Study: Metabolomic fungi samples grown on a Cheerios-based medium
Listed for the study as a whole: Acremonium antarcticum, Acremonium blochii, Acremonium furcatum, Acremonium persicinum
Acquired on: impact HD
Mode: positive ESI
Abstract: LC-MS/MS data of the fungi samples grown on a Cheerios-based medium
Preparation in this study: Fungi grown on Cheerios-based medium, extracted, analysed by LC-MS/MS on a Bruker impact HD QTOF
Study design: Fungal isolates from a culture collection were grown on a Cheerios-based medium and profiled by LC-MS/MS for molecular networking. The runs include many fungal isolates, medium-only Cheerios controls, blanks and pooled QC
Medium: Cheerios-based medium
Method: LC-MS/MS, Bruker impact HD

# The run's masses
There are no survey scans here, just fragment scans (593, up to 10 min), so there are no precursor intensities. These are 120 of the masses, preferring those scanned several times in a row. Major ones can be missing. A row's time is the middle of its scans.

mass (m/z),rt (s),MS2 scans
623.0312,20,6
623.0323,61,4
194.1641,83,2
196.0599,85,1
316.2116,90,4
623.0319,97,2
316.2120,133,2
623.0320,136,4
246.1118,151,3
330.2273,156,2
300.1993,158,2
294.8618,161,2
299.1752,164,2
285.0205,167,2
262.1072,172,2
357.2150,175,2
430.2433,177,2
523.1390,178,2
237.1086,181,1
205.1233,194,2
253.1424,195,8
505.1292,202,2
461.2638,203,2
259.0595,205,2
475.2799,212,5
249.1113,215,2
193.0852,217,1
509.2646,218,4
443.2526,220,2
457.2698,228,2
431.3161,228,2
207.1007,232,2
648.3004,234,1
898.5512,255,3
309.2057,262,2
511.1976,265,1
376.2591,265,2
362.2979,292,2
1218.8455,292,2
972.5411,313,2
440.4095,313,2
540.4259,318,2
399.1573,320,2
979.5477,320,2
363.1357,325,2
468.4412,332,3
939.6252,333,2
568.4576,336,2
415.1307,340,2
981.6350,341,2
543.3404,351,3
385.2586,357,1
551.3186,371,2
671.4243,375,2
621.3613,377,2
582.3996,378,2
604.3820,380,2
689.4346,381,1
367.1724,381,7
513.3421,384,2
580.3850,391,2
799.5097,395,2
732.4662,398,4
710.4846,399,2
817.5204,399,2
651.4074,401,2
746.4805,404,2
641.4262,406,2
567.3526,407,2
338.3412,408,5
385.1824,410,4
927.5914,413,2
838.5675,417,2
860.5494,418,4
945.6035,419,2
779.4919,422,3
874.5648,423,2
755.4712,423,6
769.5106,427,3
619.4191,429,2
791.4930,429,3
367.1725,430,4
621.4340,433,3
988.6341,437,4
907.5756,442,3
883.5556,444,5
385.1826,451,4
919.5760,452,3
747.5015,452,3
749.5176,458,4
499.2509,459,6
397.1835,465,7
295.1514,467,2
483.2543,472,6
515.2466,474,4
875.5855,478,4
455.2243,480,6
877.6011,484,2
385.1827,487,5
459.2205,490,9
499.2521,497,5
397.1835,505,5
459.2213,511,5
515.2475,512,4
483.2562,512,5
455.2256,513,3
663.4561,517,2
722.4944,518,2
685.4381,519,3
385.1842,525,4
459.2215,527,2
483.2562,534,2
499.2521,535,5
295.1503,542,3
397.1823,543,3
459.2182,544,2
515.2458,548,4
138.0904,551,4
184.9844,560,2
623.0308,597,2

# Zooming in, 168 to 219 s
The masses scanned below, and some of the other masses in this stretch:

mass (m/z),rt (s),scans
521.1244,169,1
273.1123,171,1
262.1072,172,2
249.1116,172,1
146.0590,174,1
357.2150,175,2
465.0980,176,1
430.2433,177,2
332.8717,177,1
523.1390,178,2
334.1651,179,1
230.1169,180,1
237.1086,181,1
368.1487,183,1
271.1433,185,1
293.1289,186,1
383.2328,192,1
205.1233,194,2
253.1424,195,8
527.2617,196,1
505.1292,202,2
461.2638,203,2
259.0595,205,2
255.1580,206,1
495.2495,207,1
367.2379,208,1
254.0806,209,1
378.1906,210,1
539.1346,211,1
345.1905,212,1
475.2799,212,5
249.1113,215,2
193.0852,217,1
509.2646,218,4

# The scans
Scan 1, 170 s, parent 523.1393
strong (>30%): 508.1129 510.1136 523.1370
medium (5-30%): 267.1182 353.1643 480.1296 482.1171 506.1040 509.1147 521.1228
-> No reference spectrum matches. No confident formula. Losses from the precursor: HNCO to 480.1296.

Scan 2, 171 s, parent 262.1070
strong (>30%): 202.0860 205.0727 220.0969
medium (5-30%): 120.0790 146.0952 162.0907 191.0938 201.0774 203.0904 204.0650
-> Likely formula C14H15NO4 ([M+H]+, ion C14H16NO4+). Estimated probability 0.82.
Peak assignments: m/z 146.0952 C10H12N+ (loss of C4H4O4) | m/z 162.0907 C10H12NO+ (loss of C4H4O3) | m/z 202.0860 C12H12NO2+ (loss of C2H4O2) | m/z 204.0650 C11H10NO3+ (loss of C3H6O) | m/z 220.0969 C12H14NO3+ (loss of C2H2O)
Structure candidates for C14H15NO4 [M+H]+, most likely first: COC1=C(C)C(=O)c2c(c(C)c3n2CCC3O)C1=O: 6% | C=C1CCn2c1cc1c(c2=O)COC(=O)C1(O)CC: 4% | not listed: 90%

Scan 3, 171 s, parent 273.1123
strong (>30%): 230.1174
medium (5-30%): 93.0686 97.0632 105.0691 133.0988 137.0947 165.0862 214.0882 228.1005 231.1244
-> Best ion formula, uncertain: C14H18NaO4+. This ion alone may not settle the call. Some main peaks are unassigned, so the spectrum may be mixed.

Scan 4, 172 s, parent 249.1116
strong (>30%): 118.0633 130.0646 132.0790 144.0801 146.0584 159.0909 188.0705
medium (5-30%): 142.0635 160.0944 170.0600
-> Best ion formula, uncertain: C14H17O4+. A better scan would help confirm this. Some main peaks are unassigned, so the spectrum may be mixed.

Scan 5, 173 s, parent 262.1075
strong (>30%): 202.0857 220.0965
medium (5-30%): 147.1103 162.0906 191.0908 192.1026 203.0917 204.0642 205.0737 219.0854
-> Best ion formula, uncertain: C14H16NO4+. Estimated probability 0.83.
Peak assignments: m/z 162.0906 C10H12NO+ (loss of C4H4O3) | m/z 192.1026 C11H14NO2+ (loss of C3H2O2) | m/z 202.0857 C12H12NO2+ (loss of C2H4O2) | m/z 204.0642 C11H10NO3+ (loss of C3H6O) | m/z 220.0965 C12H14NO3+ (loss of C2H2O)

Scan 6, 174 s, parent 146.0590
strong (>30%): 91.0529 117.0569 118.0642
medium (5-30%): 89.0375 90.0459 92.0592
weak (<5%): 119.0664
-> Ion formula C9H8NO+; adduct and structure open. Estimated probability 1.00.
Peak assignments: m/z 89.0375 C7H5+ (loss of C2H3NO) | m/z 91.0529 C7H7+ (loss of C2HNO) | m/z 118.0642 C8H8N+ (loss of CO)

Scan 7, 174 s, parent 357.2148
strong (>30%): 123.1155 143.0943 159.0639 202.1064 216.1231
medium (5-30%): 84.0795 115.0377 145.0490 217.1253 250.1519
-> Probably not a sample metabolite as such: magnesium adduct ion, MgC17H34N2O2Cl+. Estimated probability 0.51.

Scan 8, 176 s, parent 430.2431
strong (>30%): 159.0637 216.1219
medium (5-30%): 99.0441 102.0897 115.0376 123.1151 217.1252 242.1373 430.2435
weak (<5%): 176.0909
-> [M+H]+ of C21H35NO8, probably COC(=O)CCC(=O)OCCN1C(C)(C)CC(OC(=O)CCC(=O)OC)CC1(C)C. Estimated probability 0.78. Likely class: Carboxylic acids and derivatives.
Peak assignments: m/z 99.0441 C5H7O2+ | m/z 115.0376 C5H7O3+ (piece *C(=O)CCC(=O)OC) | m/z 159.0637 C7H11O4+ (piece *CCOC(=O)CCC(=O)OC) | m/z 216.1219 C10H18NO4+ | m/z 242.1373 C12H20NO4+ (loss of C9H16O4) | m/z 430.2435 C21H36NO8+ (precursor)
Structure candidates for C21H35NO8 [M+H]+, most likely first: COC(=O)CCC(=O)OCCN1C(C)(C)CC(OC(=O)CCC(=O)OC)CC1(C)C: 78% | not listed: 22%

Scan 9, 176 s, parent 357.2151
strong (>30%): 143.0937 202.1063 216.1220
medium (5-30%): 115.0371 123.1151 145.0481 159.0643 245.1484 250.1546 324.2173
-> Probably not a sample metabolite as such: magnesium adduct ion, MgC17H34N2O2Cl+. Estimated probability 0.51.

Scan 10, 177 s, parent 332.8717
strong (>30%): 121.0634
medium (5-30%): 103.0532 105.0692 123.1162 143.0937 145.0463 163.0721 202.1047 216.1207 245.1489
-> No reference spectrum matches. No confident formula. Fragments with one fitting formula: 123.1162 C9H15+.

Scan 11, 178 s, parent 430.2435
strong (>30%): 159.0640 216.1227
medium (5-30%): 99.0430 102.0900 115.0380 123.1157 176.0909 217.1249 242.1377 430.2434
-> [M+H]+ of C21H35NO8, probably COC(=O)CCC(=O)OCCN1C(C)(C)CC(OC(=O)CCC(=O)OC)CC1(C)C. Estimated probability 0.78.
Peak assignments: m/z 99.0430 C5H7O2+ | m/z 102.0900 C5H12NO+ | m/z 115.0380 C5H7O3+ (piece *C(=O)CCC(=O)OC) | m/z 123.1157 C9H15+ | m/z 159.0640 C7H11O4+ (piece *CCOC(=O)CCC(=O)OC) | m/z 176.0909 C7H14NO4+ | m/z 216.1227 C10H18NO4+ | m/z 242.1377 C12H20NO4+ (loss of C9H16O4) | m/z 430.2434 C21H36NO8+ (precursor)
Structure candidates for C21H35NO8 [M+H]+, most likely first: COC(=O)CCC(=O)OCCN1C(C)(C)CC(OC(=O)CCC(=O)OC)CC1(C)C: 78% | not listed: 22%

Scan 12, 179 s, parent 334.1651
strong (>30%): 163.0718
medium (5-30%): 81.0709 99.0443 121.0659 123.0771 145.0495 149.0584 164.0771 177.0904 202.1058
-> Likely formula C18H23NO5 ([M+H]+, ion C18H24NO5+). Some main peaks are unassigned, so the spectrum may be mixed.

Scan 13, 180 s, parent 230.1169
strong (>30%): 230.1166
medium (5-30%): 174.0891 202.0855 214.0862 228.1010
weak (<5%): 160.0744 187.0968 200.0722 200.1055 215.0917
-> Likely formula C14H15NO2 ([M+H]+, ion C14H16NO2+).

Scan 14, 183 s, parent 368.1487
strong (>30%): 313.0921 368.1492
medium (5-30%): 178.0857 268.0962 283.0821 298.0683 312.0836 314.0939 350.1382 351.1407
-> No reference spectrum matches. Candidate ion formulas, none certain: C13H26N3O7S+, score 0.26. Losses from the precursor: H2O to 350.1382, C4H8 to 312.0836.

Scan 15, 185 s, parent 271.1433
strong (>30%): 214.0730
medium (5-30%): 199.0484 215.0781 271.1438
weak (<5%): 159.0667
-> Putatively Quinolactacin A (C16H18N2O2, [M+H]+): c12ccccc1n(C)c1c(c2=O)C(=O)NC1C(C)CC.
Peak assignments: m/z 199.0484 C11H7N2O2+ (loss of C5H12) | m/z 271.1438 C16H19N2O2+ (precursor)

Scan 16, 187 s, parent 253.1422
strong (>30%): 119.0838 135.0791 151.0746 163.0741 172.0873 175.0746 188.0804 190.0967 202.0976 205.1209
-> Likely formula C14H20O4 ([M+H]+, ion C14H21O4+). Estimated probability 0.90.
Peak assignments: m/z 135.0791 C9H11O+ (loss of C5H10O3) | m/z 151.0746 C9H11O2+ (loss of C5H10O2) | m/z 163.0741 C10H11O2+ (loss of C4H10O2) | m/z 175.0746 C11H11O2+ | m/z 205.1209 C13H17O2+ (loss of CH4O2)

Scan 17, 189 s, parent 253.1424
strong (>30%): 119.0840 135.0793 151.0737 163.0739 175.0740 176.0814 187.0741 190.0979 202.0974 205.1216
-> Likely formula C14H20O4 ([M+H]+, ion C14H21O4+). Estimated probability 0.90.
Peak assignments: m/z 119.0840 C9H11+ (loss of C5H10O4) | m/z 135.0793 C9H11O+ (loss of C5H10O3) | m/z 151.0737 C9H11O2+ (loss of C5H10O2) | m/z 163.0739 C10H11O2+ (loss of C4H10O2) | m/z 175.0740 C11H11O2+ | m/z 187.0741 C12H11O2+ | m/z 205.1216 C13H17O2+ (loss of CH4O2)

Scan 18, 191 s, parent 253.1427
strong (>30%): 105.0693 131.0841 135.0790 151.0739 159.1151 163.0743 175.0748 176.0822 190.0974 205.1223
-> Likely formula C14H20O4 ([M+H]+, ion C14H21O4+). Estimated probability 0.89.
Peak assignments: m/z 105.0693 C8H9+ (loss of C6H12O4) | m/z 131.0841 C10H11+ (loss of C4H10O4) | m/z 135.0790 C9H11O+ (loss of C5H10O3) | m/z 151.0739 C9H11O2+ (loss of C5H10O2) | m/z 159.1151 C12H15+ (loss of C2H6O4) | m/z 163.0743 C10H11O2+ (loss of C4H10O2) | m/z 175.0748 C11H11O2+ | m/z 205.1223 C13H17O2+ (loss of CH4O2)

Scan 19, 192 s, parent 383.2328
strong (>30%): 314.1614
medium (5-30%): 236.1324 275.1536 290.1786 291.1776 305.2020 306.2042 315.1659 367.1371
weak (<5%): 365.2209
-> Likely formula C23H30N2O3 ([M+H]+, ion C23H31N2O3+). Estimated probability 0.84.
Peak assignments: m/z 305.2020 C21H25N2+ (loss of C2H6O3) | m/z 365.2209 C23H29N2O2+ (loss of H2O)
Structure candidates for C23H30N2O3 [M+H]+, most likely first: C=CC(C)(C)c1[nH]c2cccc3c2c1CC1N(C)CC(C)C(OC(C)=O)C31O (in silico): 17% | not listed: 83%

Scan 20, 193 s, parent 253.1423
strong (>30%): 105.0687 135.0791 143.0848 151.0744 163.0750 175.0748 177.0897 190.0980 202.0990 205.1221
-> Likely formula C14H20O4 ([M+H]+, ion C14H21O4+). Estimated probability 0.90.
Peak assignments: m/z 105.0687 C8H9+ (loss of C6H12O4) | m/z 135.0791 C9H11O+ (loss of C5H10O3) | m/z 143.0848 C11H11+ | m/z 151.0744 C9H11O2+ (loss of C5H10O2) | m/z 163.0750 C10H11O2+ (loss of C4H10O2) | m/z 175.0748 C11H11O2+ | m/z 177.0897 C11H13O2+ (loss of C3H8O2) | m/z 205.1221 C13H17O2+ (loss of CH4O2)

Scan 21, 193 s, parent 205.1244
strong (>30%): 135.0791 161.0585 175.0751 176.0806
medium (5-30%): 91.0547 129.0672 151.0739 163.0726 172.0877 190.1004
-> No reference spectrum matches. No confident formula. Fragments with one fitting formula: 91.0547 C7H7+.

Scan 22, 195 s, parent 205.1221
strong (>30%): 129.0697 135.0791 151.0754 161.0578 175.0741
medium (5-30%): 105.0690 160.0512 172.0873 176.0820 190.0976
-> Ion formula C13H17O2+; adduct and structure open. Estimated probability 0.98.
Peak assignments: m/z 105.0690 C8H9+ (loss of C5H8O2) | m/z 129.0697 C10H9+ (loss of C3H8O2) | m/z 135.0791 C9H11O+ (loss of C4H6O) | m/z 151.0754 C9H11O2+ (loss of C4H6) | m/z 175.0741 C11H11O2+ (loss of C2H6)

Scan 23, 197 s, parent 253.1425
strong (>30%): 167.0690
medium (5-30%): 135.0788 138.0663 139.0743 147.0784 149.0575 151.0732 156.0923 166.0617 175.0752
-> Best ion formula, uncertain: C14H21O4+. Estimated probability 0.55.
Peak assignments: m/z 139.0743 C8H11O2+ (loss of C6H10O2) | m/z 167.0690 C9H11O3+ (loss of C5H10O) | m/z 175.0752 C11H11O2+
Structure candidates for C14H20O4 [M+H]+, most likely first: illifunone C, C=CCC1CC2(O)CC(C(C)(C)O)OC2=CC1=O: 21% | COC1(OC)C(=O)C2C=CC13C(O)CCCC3C2: 7% | not listed: 72%

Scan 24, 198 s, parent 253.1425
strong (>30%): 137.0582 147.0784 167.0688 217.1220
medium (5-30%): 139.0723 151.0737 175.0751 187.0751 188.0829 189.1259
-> Best ion formula, uncertain: C14H21O4+. Estimated probability 0.83.
Peak assignments: m/z 137.0582 C8H9O2+ (loss of C6H12O2) | m/z 151.0737 C9H11O2+ (loss of C5H10O2) | m/z 167.0688 C9H11O3+ (loss of C5H10O) | m/z 175.0751 C11H11O2+ | m/z 187.0751 C12H11O2+ | m/z 189.1259 C13H17O+ (loss of CH2O2 + H2O) | m/z 217.1220 C14H17O2+ (loss of 2 H2O)
Structure candidates for C14H20O4 [M+H]+, most likely first: illifunone C, C=CCC1CC2(O)CC(C(C)(C)O)OC2=CC1=O: 10% | not listed: 90%

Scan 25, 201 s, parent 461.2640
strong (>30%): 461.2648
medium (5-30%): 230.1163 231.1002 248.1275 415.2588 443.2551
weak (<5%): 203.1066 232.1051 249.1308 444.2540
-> Likely formula C25H36N2O6 ([M+H]+, ion C25H37N2O6+). Estimated probability 0.74.
Peak assignments: m/z 203.1066 C13H15O2+ | m/z 230.1163 C14H16NO2+ | m/z 231.1002 C14H15O3+ | m/z 248.1275 C14H18NO3+ | m/z 415.2588 C24H35N2O4+ (loss of CH2O2) | m/z 443.2551 C25H35N2O5+ (loss of H2O) | m/z 461.2648 C25H37N2O6+ (precursor)

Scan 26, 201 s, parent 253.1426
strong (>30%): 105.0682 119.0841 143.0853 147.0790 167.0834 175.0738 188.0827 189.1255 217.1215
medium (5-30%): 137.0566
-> Likely formula C14H20O4 ([M+H]+, ion C14H21O4+). Estimated probability 0.90.
Peak assignments: m/z 119.0841 C9H11+ (loss of C5H10O4) | m/z 143.0853 C11H11+ | m/z 147.0790 C10H11O+ (loss of C4H10O3) | m/z 175.0738 C11H11O2+ | m/z 189.1255 C13H17O+ (loss of CH2O2 + H2O) | m/z 217.1215 C14H17O2+ (loss of 2 H2O)

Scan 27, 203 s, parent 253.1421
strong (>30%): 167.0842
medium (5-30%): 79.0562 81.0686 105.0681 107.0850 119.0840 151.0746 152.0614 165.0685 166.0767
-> Likely formula C14H20O4 ([M+H]+, ion C14H21O4+). A better scan would help confirm this. Estimated probability 0.84.
Peak assignments: m/z 81.0686 C6H9+ (loss of C8H12O4) | m/z 107.0850 C8H11+ (loss of C6H10O4) | m/z 119.0840 C9H11+ (loss of C5H10O4) | m/z 151.0746 C9H11O2+ (loss of C5H10O2) | m/z 165.0685 C13H9+ | m/z 167.0842 C13H11+

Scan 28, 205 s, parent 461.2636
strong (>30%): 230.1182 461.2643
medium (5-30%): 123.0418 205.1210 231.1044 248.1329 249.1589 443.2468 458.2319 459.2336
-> Best ion formula, uncertain: C25H37N2O6+. A better scan would help confirm this. Estimated probability 0.73.
Peak assignments: m/z 205.1210 C13H17O2+ | m/z 230.1182 C14H16NO2+ | m/z 249.1589 C14H21N2O2+ | m/z 461.2643 C25H37N2O6+ (precursor)

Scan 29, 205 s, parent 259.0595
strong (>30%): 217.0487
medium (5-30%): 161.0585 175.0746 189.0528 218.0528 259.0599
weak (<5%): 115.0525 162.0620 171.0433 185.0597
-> Ion formula C14H11O5+; adduct and structure open. Estimated probability 1.00.
Peak assignments: m/z 161.0585 C10H9O2+ (loss of C4H2O3) | m/z 171.0433 C11H7O2+ (loss of C3H4O3) | m/z 175.0746 C11H11O2+ (loss of C3O3) | m/z 185.0597 C12H9O2+ (loss of C2H2O3) | m/z 189.0528 C11H9O3+ (loss of C3H2O2) | m/z 217.0487 C12H9O4+ (loss of C2H2O) | m/z 259.0599 C14H11O5+ (precursor)

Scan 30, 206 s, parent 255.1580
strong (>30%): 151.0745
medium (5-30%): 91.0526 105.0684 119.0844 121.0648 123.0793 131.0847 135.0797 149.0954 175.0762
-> Best ion formula, uncertain: C14H23O4+. Estimated probability 0.80.
Peak assignments: m/z 105.0684 C8H9+ (loss of C6H14O4) | m/z 119.0844 C9H11+ (loss of C5H12O4) | m/z 121.0648 C8H9O+ (loss of C6H14O3) | m/z 123.0793 C8H11O+ (loss of C6H12O3) | m/z 131.0847 C10H11+ | m/z 135.0797 C9H11O+ (loss of C5H12O3) | m/z 149.0954 C10H13O+ (loss of C4H10O3) | m/z 151.0745 C9H11O2+ (loss of C5H12O2) | m/z 175.0762 C11H11O2+

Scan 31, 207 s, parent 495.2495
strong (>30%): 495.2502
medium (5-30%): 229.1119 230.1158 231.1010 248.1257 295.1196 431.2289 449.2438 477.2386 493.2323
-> Best ion formula, uncertain: C28H35N2O6+. Estimated probability 0.55.
Peak assignments: m/z 230.1158 C14H16NO2+ | m/z 231.1010 C14H15O3+ | m/z 248.1257 C14H18NO3+ | m/z 449.2438 C27H33N2O4+ (loss of CH2O2) | m/z 477.2386 C28H33N2O5+ (loss of H2O) | m/z 495.2502 C28H35N2O6+ (precursor)

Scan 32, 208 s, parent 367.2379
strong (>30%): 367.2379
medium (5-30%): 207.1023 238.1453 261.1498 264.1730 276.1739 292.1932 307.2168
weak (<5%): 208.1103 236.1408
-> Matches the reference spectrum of Fumigaclavine C. Formula C23H30N2O2, ion [M+H]+, structure N1(C)CC(C)C(OC(C)=O)C2c3cccc4[nH]c(C(C)(C)C=C)c(c34)CC21.
Peak assignments: m/z 208.1103 C15H14N+ (loss of C8H17NO2) | m/z 236.1408 C17H18N+ (loss of C6H13NO2) | m/z 264.1730 C19H22N+ (loss of C4H9NO2) | m/z 276.1739 C20H22N+ (loss of C3H9NO2) | m/z 307.2168 C21H27N2+ (piece *C1C(C)CN(C)C2Cc3c(C(C)(C)C=C)[nH]c4cccc(c34)C12) | m/z 367.2379 C23H31N2O2+ (precursor)

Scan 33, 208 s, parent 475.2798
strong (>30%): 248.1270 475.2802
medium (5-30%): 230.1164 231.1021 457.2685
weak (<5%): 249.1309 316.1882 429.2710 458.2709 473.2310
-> Best ion formula, uncertain: C26H39N2O6+. Estimated probability 0.70.
Peak assignments: m/z 230.1164 C14H16NO2+ | m/z 231.1021 C14H15O3+ | m/z 248.1270 C14H18NO3+ | m/z 316.1882 C19H26NO3+ (loss of C7H13NO3) | m/z 429.2710 C25H37N2O4+ (loss of CH2O2) | m/z 457.2685 C26H37N2O5+ (loss of H2O) | m/z 475.2802 C26H39N2O6+ (precursor)

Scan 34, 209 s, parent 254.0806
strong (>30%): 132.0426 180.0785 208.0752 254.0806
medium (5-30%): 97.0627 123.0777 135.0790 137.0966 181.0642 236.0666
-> Likely formula C15H11NO3 ([M+H]+, ion C15H12NO3+).

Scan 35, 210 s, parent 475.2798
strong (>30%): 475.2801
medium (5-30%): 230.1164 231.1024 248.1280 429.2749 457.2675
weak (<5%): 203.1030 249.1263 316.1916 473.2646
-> Best ion formula, uncertain: C26H39N2O6+. Estimated probability 0.70.
Peak assignments: m/z 203.1030 C8H15N2O4+ | m/z 230.1164 C14H16NO2+ | m/z 231.1024 C14H15O3+ | m/z 248.1280 C14H18NO3+ | m/z 249.1263 C18H17O+ | m/z 316.1916 C19H26NO3+ (loss of C7H13NO3) | m/z 429.2749 C25H37N2O4+ (loss of CH2O2) | m/z 457.2675 C26H37N2O5+ (loss of H2O) | m/z 475.2801 C26H39N2O6+ (precursor)

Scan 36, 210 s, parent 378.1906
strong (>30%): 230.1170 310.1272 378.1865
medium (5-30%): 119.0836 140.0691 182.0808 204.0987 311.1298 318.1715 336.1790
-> Best ion formula, uncertain: C20H28NO6+. Estimated probability 0.56.
Peak assignments: m/z 140.0691 C7H10NO2+ | m/z 182.0808 C9H12NO3+ (loss of C11H16O3) | m/z 230.1170 C14H16NO2+ (loss of C6H12O4) | m/z 310.1272 C15H20NO6+ (loss of C5H8) | m/z 318.1715 C18H24NO4+ (loss of C2H4O2) | m/z 336.1790 C18H26NO5+ (loss of C2H2O) | m/z 378.1865 C20H28NO6+ (precursor)

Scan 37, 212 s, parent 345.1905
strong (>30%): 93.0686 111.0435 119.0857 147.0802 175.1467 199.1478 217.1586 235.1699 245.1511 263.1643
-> Likely formula C17H28O7 ([M+H]+, ion C17H29O7+). Estimated probability 0.97.
Peak assignments: m/z 93.0686 C7H9+ | m/z 111.0435 C6H7O2+ | m/z 119.0857 C9H11+ | m/z 147.0802 C10H11O+ | m/z 175.1467 C13H19+ (loss of C4H10O7) | m/z 199.1478 C15H19+ | m/z 217.1586 C15H21O+ | m/z 235.1699 C15H23O2+ (loss of C2H6O5) | m/z 245.1511 C16H21O2+ | m/z 263.1643 C16H23O3+
Structure candidates for C17H28O7 [M+H]+, most likely first: 3-hydroxytetradec-13-ene-1,3,4-tricarboxylic acid, C=CCCCCCCCCC(C(=O)O)C(O)(CCC(=O)O)C(=O)O: 10% | O=C1CCC(C(=O)O)(C(CCCCCCCCCCO)C(=O)O)O1: 6% | O=C(O)CCCCCCCCCCC(=O)CC(CC(=O)O)C(=O)O (in silico): 3% | not listed: 81%

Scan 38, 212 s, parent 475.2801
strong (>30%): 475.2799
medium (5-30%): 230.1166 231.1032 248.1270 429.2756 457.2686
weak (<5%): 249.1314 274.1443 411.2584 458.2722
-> Best ion formula, uncertain: C26H39N2O6+. Estimated probability 0.70.
Peak assignments: m/z 230.1166 C14H16NO2+ | m/z 248.1270 C14H18NO3+ | m/z 274.1443 C16H20NO3+ | m/z 429.2756 C25H37N2O4+ (loss of CH2O2) | m/z 457.2686 C26H37N2O5+ (loss of H2O) | m/z 475.2799 C26H39N2O6+ (precursor)

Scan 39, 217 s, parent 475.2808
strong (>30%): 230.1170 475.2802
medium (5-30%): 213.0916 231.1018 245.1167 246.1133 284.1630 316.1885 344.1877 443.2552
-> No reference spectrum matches. Candidate ion formulas, none certain: C26H39N2O6+, score 0.20. Losses from the precursor: CH4O to 443.2552.

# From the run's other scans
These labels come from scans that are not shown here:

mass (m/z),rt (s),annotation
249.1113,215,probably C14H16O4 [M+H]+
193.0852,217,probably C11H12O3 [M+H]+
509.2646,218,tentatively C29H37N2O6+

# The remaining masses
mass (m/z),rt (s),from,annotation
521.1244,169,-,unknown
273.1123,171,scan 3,tentatively C14H18NaO4+ (the spectrum may be mixed)
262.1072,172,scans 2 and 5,probably C14H15NO4 [M+H]+
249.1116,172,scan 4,tentatively C14H17O4+ (the spectrum may be mixed)
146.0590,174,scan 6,C9H8NO+
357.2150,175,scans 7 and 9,probably a magnesium adduct ion
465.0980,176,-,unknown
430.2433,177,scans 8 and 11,"likely COC(=O)CCC(=O)OCCN1C(C)(C)CC(OC(=O)CCC(=O)OC)CC1(C)C, C21H35NO8 [M+H]+, usually a lab contaminant"
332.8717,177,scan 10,unknown
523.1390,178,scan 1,unknown
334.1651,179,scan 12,probably C18H23NO5 [M+H]+ (the spectrum may be mixed)
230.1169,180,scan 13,probably C14H15NO2 [M+H]+
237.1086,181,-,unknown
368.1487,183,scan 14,unknown
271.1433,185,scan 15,"putatively Quinolactacin A, C16H18N2O2 [M+H]+"
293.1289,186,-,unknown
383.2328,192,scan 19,probably C23H30N2O3 [M+H]+
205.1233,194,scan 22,C13H17O2+
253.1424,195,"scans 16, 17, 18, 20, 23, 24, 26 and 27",probably C14H20O4 [M+H]+
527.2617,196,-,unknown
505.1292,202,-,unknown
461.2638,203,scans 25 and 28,probably C25H36N2O6 [M+H]+
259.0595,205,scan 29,C14H11O5+
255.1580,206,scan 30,tentatively C14H23O4+
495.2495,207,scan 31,tentatively C28H35N2O6+
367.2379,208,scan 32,"putatively Fumigaclavine C, C23H30N2O2 [M+H]+"
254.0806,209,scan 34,probably C15H11NO3 [M+H]+
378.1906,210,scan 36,tentatively C20H28NO6+
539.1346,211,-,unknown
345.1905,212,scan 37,probably C17H28O7 [M+H]+
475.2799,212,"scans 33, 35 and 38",tentatively C26H39N2O6+